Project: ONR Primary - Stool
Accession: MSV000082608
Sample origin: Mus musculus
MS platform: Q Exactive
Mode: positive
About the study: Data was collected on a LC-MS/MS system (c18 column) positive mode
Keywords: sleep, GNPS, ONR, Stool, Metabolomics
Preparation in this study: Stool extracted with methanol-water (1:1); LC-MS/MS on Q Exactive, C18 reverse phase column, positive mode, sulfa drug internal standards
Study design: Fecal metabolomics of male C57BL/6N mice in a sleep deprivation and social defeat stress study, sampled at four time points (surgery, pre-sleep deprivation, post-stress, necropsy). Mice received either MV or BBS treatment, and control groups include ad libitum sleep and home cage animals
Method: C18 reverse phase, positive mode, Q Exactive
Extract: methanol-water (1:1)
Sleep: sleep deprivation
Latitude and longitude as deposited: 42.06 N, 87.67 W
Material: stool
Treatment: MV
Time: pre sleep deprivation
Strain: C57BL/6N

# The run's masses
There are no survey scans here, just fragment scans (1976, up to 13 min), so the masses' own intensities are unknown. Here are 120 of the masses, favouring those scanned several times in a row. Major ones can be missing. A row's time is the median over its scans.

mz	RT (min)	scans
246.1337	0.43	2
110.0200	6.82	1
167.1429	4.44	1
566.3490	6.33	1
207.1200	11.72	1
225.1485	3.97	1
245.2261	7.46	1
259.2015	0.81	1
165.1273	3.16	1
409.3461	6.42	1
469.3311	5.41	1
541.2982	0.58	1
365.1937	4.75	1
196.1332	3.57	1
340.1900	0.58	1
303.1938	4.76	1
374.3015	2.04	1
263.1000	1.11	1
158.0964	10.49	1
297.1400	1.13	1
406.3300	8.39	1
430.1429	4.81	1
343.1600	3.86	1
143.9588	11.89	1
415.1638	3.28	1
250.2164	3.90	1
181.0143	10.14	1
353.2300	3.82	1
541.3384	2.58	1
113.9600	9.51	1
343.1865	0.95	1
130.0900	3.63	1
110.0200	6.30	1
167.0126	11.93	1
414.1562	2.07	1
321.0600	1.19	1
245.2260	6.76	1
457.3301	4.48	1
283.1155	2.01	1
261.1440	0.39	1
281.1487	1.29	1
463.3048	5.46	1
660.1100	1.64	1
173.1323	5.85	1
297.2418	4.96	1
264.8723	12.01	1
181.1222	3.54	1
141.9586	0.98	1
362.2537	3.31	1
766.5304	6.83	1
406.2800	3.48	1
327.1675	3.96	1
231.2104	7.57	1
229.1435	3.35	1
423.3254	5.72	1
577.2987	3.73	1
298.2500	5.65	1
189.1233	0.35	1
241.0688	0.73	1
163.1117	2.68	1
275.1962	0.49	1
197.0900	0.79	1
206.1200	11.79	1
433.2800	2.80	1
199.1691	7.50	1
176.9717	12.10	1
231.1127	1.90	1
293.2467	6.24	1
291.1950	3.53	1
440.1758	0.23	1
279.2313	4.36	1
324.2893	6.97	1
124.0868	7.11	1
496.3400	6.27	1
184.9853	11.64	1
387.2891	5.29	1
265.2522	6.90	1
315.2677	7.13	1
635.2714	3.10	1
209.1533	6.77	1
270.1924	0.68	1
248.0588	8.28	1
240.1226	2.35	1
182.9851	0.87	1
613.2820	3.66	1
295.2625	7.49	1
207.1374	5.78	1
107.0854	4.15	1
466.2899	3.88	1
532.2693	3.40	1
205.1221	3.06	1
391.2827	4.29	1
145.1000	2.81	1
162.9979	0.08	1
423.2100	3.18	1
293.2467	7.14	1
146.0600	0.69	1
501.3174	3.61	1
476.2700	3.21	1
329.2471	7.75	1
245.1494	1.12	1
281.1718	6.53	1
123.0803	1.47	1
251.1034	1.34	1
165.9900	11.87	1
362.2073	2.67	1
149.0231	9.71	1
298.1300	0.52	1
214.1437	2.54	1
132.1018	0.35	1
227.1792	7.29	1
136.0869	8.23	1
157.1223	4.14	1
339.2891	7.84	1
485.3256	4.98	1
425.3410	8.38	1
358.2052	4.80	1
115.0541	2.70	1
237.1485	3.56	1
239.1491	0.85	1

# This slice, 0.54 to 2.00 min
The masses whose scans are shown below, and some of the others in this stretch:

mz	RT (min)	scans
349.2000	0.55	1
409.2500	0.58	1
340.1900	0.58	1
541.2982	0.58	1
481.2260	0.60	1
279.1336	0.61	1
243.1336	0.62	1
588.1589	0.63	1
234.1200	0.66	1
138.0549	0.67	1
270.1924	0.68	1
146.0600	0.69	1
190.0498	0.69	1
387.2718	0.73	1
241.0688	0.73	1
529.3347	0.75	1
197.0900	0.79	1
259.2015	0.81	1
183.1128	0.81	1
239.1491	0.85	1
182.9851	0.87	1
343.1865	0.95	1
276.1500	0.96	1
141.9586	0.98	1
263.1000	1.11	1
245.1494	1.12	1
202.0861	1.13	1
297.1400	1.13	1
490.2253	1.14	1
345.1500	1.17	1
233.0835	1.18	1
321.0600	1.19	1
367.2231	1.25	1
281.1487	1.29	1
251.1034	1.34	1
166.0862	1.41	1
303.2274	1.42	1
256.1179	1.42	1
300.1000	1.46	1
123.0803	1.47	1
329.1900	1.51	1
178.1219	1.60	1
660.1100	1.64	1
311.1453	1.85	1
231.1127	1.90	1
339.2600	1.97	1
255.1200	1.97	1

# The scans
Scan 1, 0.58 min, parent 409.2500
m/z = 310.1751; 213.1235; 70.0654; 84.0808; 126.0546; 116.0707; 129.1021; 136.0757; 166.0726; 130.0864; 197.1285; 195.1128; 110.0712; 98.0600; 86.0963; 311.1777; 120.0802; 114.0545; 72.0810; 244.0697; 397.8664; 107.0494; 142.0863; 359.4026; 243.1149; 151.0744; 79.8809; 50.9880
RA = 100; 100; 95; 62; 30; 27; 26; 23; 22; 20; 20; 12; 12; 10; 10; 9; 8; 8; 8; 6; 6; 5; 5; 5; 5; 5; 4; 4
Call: By mass alone: 129.1021 C6H13N2O+, 126.0546 C6H8NO2+, 116.0707 C5H10NO2+, 84.0808 C5H10N+, 70.0654 C4H8N+. Possible markers: 84.0808 (lysine or pipecolate immonium), 70.0654 (proline immonium).

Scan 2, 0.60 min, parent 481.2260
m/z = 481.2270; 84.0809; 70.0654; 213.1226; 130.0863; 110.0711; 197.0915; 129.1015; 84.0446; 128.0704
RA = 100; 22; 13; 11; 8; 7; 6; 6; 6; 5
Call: C20H34N4NaO8+; most likely C20H34N4O8 as [M+Na]+. No structure assigned. Confidence 0.83. Class: Polypeptides. Another ion of the same compound would help confirm this.

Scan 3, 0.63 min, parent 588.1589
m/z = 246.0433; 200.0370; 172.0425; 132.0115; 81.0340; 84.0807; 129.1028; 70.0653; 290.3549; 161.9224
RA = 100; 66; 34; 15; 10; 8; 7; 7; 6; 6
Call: By mass alone: 129.1028 C6H13N2O+, 84.0807 C5H10N+, 81.0340 C5H5O+, 70.0653 C4H8N+.

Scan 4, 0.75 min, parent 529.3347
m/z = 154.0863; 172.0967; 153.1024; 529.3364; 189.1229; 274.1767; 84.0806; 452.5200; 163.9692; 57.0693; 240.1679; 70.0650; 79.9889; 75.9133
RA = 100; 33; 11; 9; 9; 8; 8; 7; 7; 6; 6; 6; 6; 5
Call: By mass alone: 172.0967 C8H14NO3+, 154.0863 C8H12NO2+, 153.1024 C8H13N2O+, 84.0806 C5H10N+, 57.0693 C4H9+.

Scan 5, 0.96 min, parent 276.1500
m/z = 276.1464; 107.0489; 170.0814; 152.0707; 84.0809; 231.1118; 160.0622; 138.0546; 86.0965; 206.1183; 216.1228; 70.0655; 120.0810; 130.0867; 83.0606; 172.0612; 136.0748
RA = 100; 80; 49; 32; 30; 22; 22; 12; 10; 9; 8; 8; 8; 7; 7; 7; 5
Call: By mass alone: 120.0810 C8H10N+, 86.0965 C5H12N+, 84.0809 C5H10N+, 83.0606 C4H7N2+, 70.0655 C4H8N+. Possible markers: 84.0809 (lysine or pipecolate immonium).

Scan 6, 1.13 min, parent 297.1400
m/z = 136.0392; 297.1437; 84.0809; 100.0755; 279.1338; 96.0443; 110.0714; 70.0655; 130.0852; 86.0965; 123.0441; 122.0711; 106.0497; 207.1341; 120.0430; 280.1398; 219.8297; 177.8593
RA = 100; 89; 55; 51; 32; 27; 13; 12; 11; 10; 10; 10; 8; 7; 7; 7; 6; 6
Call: By mass alone: 110.0714 C5H8N3+, 100.0755 C5H10NO+, 96.0443 C5H6NO+, 84.0809 C5H10N+, 70.0655 C4H8N+. Possible markers: 84.0809 (lysine or pipecolate immonium).

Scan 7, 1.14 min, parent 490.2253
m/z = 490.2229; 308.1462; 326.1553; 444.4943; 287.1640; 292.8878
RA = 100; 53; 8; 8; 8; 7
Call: Formula candidates: C26H36NO6S+, score 0.37.

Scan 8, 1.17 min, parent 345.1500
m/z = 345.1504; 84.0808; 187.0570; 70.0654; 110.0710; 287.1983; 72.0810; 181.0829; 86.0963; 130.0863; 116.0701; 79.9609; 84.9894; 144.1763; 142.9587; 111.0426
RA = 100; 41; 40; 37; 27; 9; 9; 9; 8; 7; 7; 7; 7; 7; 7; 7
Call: By mass alone: 110.0710 C5H8N3+, 86.0963 C5H12N+, 84.0808 C5H10N+, 72.0810 C4H10N+, 70.0654 C4H8N+. Possible markers: 110.0710 (histidine immonium), 86.0963 (leucine or isoleucine immonium), 84.0808 (lysine or pipecolate immonium).

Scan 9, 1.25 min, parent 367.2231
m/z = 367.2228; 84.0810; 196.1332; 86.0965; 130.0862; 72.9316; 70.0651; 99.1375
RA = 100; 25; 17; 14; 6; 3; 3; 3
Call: By mass alone: 130.0862 C6H12NO2+, 86.0965 C5H12N+, 84.0810 C5H10N+, 70.0651 C4H8N+. Possible markers: 86.0965 (leucine or isoleucine immonium), 84.0810 (lysine or pipecolate immonium). Formula candidates: C19H31N2O5+, score 0.35.

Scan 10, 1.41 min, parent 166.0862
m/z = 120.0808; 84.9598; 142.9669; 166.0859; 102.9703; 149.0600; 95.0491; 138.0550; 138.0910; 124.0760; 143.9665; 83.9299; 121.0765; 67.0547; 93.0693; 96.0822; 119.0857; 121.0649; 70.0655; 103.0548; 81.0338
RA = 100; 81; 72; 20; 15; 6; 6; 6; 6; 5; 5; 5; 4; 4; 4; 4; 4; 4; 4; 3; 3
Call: Neutral losses: CH2O2 to 120.0808. [M+H]+ of C9H11NO2; a weak lead is Phenylalanine, NC(Cc1ccccc1)C(=O)O or something close to it. Much of the strong signal is not assigned to this ion.

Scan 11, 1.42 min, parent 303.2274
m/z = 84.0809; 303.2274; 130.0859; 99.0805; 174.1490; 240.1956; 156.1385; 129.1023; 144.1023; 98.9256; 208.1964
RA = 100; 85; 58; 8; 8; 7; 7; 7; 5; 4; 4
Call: C15H31N2O4+; most likely C15H30N2O4 as [M+H]+. No structure assigned. Confidence 0.78. Class: Carboxylic acids and derivatives.

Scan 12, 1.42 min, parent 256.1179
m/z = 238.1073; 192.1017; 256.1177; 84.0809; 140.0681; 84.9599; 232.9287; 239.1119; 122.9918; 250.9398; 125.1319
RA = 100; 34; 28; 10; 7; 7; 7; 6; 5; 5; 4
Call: Neutral losses: H2O to 238.1073, CH2O2 + H2O to 192.1017. Best ion formula, uncertain: C12H18NO5+. Confidence 0.69.

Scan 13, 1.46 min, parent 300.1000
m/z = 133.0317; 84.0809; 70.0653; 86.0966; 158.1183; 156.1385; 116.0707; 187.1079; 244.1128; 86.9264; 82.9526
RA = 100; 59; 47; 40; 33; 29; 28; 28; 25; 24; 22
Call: By mass alone: 156.1385 C9H18NO+, 116.0707 C5H10NO2+, 86.0966 C5H12N+, 84.0809 C5H10N+, 70.0653 C4H8N+. Possible markers: 86.0966 (leucine or isoleucine immonium), 84.0809 (lysine or pipecolate immonium), 70.0653 (proline immonium).

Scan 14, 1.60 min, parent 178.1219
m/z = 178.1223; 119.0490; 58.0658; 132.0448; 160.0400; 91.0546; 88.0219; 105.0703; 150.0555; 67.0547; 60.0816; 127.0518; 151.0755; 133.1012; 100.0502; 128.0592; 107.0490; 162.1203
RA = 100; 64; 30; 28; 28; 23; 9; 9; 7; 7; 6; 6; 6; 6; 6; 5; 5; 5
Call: Neutral losses: C3H9N to 119.0490. C11H16NO+; most likely C11H15NO as [M+H]+. No structure assigned. Confidence 0.75.

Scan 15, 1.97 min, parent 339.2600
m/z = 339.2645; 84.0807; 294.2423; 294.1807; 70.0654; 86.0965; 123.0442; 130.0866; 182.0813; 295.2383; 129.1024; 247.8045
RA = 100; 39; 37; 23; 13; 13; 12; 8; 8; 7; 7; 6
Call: By mass alone: 130.0866 C6H12NO2+, 123.0442 C7H7O2+, 86.0965 C5H12N+, 84.0807 C5H10N+, 70.0654 C4H8N+. Possible markers: 86.0965 (leucine or isoleucine immonium), 84.0807 (lysine or pipecolate immonium), 70.0654 (proline immonium).

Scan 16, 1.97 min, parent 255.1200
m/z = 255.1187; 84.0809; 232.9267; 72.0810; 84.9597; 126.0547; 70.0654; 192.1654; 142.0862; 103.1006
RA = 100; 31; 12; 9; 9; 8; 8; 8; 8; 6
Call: By mass alone: 84.0809 C5H10N+, 72.0810 C4H10N+, 70.0654 C4H8N+. Possible markers: 84.0809 (lysine or pipecolate immonium), 70.0654 (proline immonium).

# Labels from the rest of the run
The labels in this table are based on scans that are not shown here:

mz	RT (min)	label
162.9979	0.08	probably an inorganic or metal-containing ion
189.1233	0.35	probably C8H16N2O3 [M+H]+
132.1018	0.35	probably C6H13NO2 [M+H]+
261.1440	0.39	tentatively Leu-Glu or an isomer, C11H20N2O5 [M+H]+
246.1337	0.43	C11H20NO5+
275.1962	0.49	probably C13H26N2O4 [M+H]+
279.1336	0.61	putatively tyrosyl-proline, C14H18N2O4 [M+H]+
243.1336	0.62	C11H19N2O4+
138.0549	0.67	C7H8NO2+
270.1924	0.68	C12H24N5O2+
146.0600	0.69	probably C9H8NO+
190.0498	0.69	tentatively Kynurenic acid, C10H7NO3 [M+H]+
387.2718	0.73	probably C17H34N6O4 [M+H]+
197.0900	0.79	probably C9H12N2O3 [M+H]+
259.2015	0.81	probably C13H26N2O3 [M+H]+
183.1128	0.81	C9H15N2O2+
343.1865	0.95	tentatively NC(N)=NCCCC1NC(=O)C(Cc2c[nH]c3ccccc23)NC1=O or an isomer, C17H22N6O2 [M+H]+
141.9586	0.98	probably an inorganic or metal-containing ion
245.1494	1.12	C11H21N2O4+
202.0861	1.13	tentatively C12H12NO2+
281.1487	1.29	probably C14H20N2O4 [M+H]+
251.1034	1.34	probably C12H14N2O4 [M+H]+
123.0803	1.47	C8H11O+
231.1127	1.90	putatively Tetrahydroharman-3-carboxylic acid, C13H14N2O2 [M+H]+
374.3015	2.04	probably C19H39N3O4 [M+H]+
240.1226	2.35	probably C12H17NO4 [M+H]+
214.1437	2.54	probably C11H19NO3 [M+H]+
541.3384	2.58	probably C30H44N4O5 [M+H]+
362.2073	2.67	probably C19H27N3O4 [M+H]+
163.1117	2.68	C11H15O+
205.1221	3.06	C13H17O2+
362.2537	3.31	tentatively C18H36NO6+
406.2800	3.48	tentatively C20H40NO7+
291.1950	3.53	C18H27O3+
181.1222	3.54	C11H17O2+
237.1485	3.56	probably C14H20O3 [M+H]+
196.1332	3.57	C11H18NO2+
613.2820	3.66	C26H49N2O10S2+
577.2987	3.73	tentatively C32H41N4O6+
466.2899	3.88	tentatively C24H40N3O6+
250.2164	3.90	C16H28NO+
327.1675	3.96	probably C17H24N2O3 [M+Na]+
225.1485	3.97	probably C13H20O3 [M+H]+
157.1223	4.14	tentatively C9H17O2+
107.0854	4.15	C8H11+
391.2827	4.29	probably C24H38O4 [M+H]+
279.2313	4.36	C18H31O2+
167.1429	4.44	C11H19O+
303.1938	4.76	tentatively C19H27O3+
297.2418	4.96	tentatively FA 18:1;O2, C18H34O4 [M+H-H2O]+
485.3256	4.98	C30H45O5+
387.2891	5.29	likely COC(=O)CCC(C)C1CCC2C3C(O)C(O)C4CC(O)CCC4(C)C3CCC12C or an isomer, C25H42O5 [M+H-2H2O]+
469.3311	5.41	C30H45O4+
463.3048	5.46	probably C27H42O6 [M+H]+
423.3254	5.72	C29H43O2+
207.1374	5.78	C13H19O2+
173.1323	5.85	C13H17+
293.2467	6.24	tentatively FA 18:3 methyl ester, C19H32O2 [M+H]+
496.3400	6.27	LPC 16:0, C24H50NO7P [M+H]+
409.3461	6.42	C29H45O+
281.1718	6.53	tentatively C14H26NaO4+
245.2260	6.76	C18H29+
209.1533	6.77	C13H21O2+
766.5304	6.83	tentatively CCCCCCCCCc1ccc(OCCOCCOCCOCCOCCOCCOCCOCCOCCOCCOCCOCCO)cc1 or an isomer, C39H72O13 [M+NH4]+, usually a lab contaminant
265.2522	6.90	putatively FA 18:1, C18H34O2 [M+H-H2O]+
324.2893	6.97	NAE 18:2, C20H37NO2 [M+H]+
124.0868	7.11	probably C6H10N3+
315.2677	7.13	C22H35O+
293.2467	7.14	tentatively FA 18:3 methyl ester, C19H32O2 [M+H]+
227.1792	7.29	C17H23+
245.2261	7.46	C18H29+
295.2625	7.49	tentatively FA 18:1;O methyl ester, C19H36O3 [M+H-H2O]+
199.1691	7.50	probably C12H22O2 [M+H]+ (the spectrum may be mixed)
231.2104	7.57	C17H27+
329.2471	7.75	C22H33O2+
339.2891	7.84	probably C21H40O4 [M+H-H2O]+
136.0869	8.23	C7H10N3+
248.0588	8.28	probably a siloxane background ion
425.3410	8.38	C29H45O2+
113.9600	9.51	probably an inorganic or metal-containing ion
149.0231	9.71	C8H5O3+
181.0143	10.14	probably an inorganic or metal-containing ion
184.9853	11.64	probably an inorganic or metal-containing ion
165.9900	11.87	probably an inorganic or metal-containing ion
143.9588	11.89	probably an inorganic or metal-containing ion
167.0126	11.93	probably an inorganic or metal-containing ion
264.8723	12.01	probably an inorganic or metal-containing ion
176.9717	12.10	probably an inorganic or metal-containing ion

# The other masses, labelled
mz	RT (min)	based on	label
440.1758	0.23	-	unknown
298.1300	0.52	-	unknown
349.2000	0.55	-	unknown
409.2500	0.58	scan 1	unknown
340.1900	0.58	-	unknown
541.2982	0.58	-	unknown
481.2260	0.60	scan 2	probably C20H34N4O8 [M+Na]+
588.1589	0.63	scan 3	unknown
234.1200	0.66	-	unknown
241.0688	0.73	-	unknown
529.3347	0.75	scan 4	unknown
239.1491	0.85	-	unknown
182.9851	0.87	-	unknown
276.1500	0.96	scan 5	unknown
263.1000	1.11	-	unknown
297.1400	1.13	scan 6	unknown
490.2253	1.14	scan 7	unknown
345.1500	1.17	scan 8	unknown
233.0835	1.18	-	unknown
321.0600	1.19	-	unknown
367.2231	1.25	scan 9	unknown
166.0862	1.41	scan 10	tentatively Phenylalanine or an isomer, C9H11NO2 [M+H]+ (the spectrum may be mixed)
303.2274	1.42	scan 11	probably C15H30N2O4 [M+H]+
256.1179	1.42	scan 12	tentatively C12H18NO5+
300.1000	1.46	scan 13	unknown
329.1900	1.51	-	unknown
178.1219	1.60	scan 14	probably C11H15NO [M+H]+
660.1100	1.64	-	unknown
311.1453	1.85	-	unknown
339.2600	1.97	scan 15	unknown
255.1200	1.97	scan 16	unknown
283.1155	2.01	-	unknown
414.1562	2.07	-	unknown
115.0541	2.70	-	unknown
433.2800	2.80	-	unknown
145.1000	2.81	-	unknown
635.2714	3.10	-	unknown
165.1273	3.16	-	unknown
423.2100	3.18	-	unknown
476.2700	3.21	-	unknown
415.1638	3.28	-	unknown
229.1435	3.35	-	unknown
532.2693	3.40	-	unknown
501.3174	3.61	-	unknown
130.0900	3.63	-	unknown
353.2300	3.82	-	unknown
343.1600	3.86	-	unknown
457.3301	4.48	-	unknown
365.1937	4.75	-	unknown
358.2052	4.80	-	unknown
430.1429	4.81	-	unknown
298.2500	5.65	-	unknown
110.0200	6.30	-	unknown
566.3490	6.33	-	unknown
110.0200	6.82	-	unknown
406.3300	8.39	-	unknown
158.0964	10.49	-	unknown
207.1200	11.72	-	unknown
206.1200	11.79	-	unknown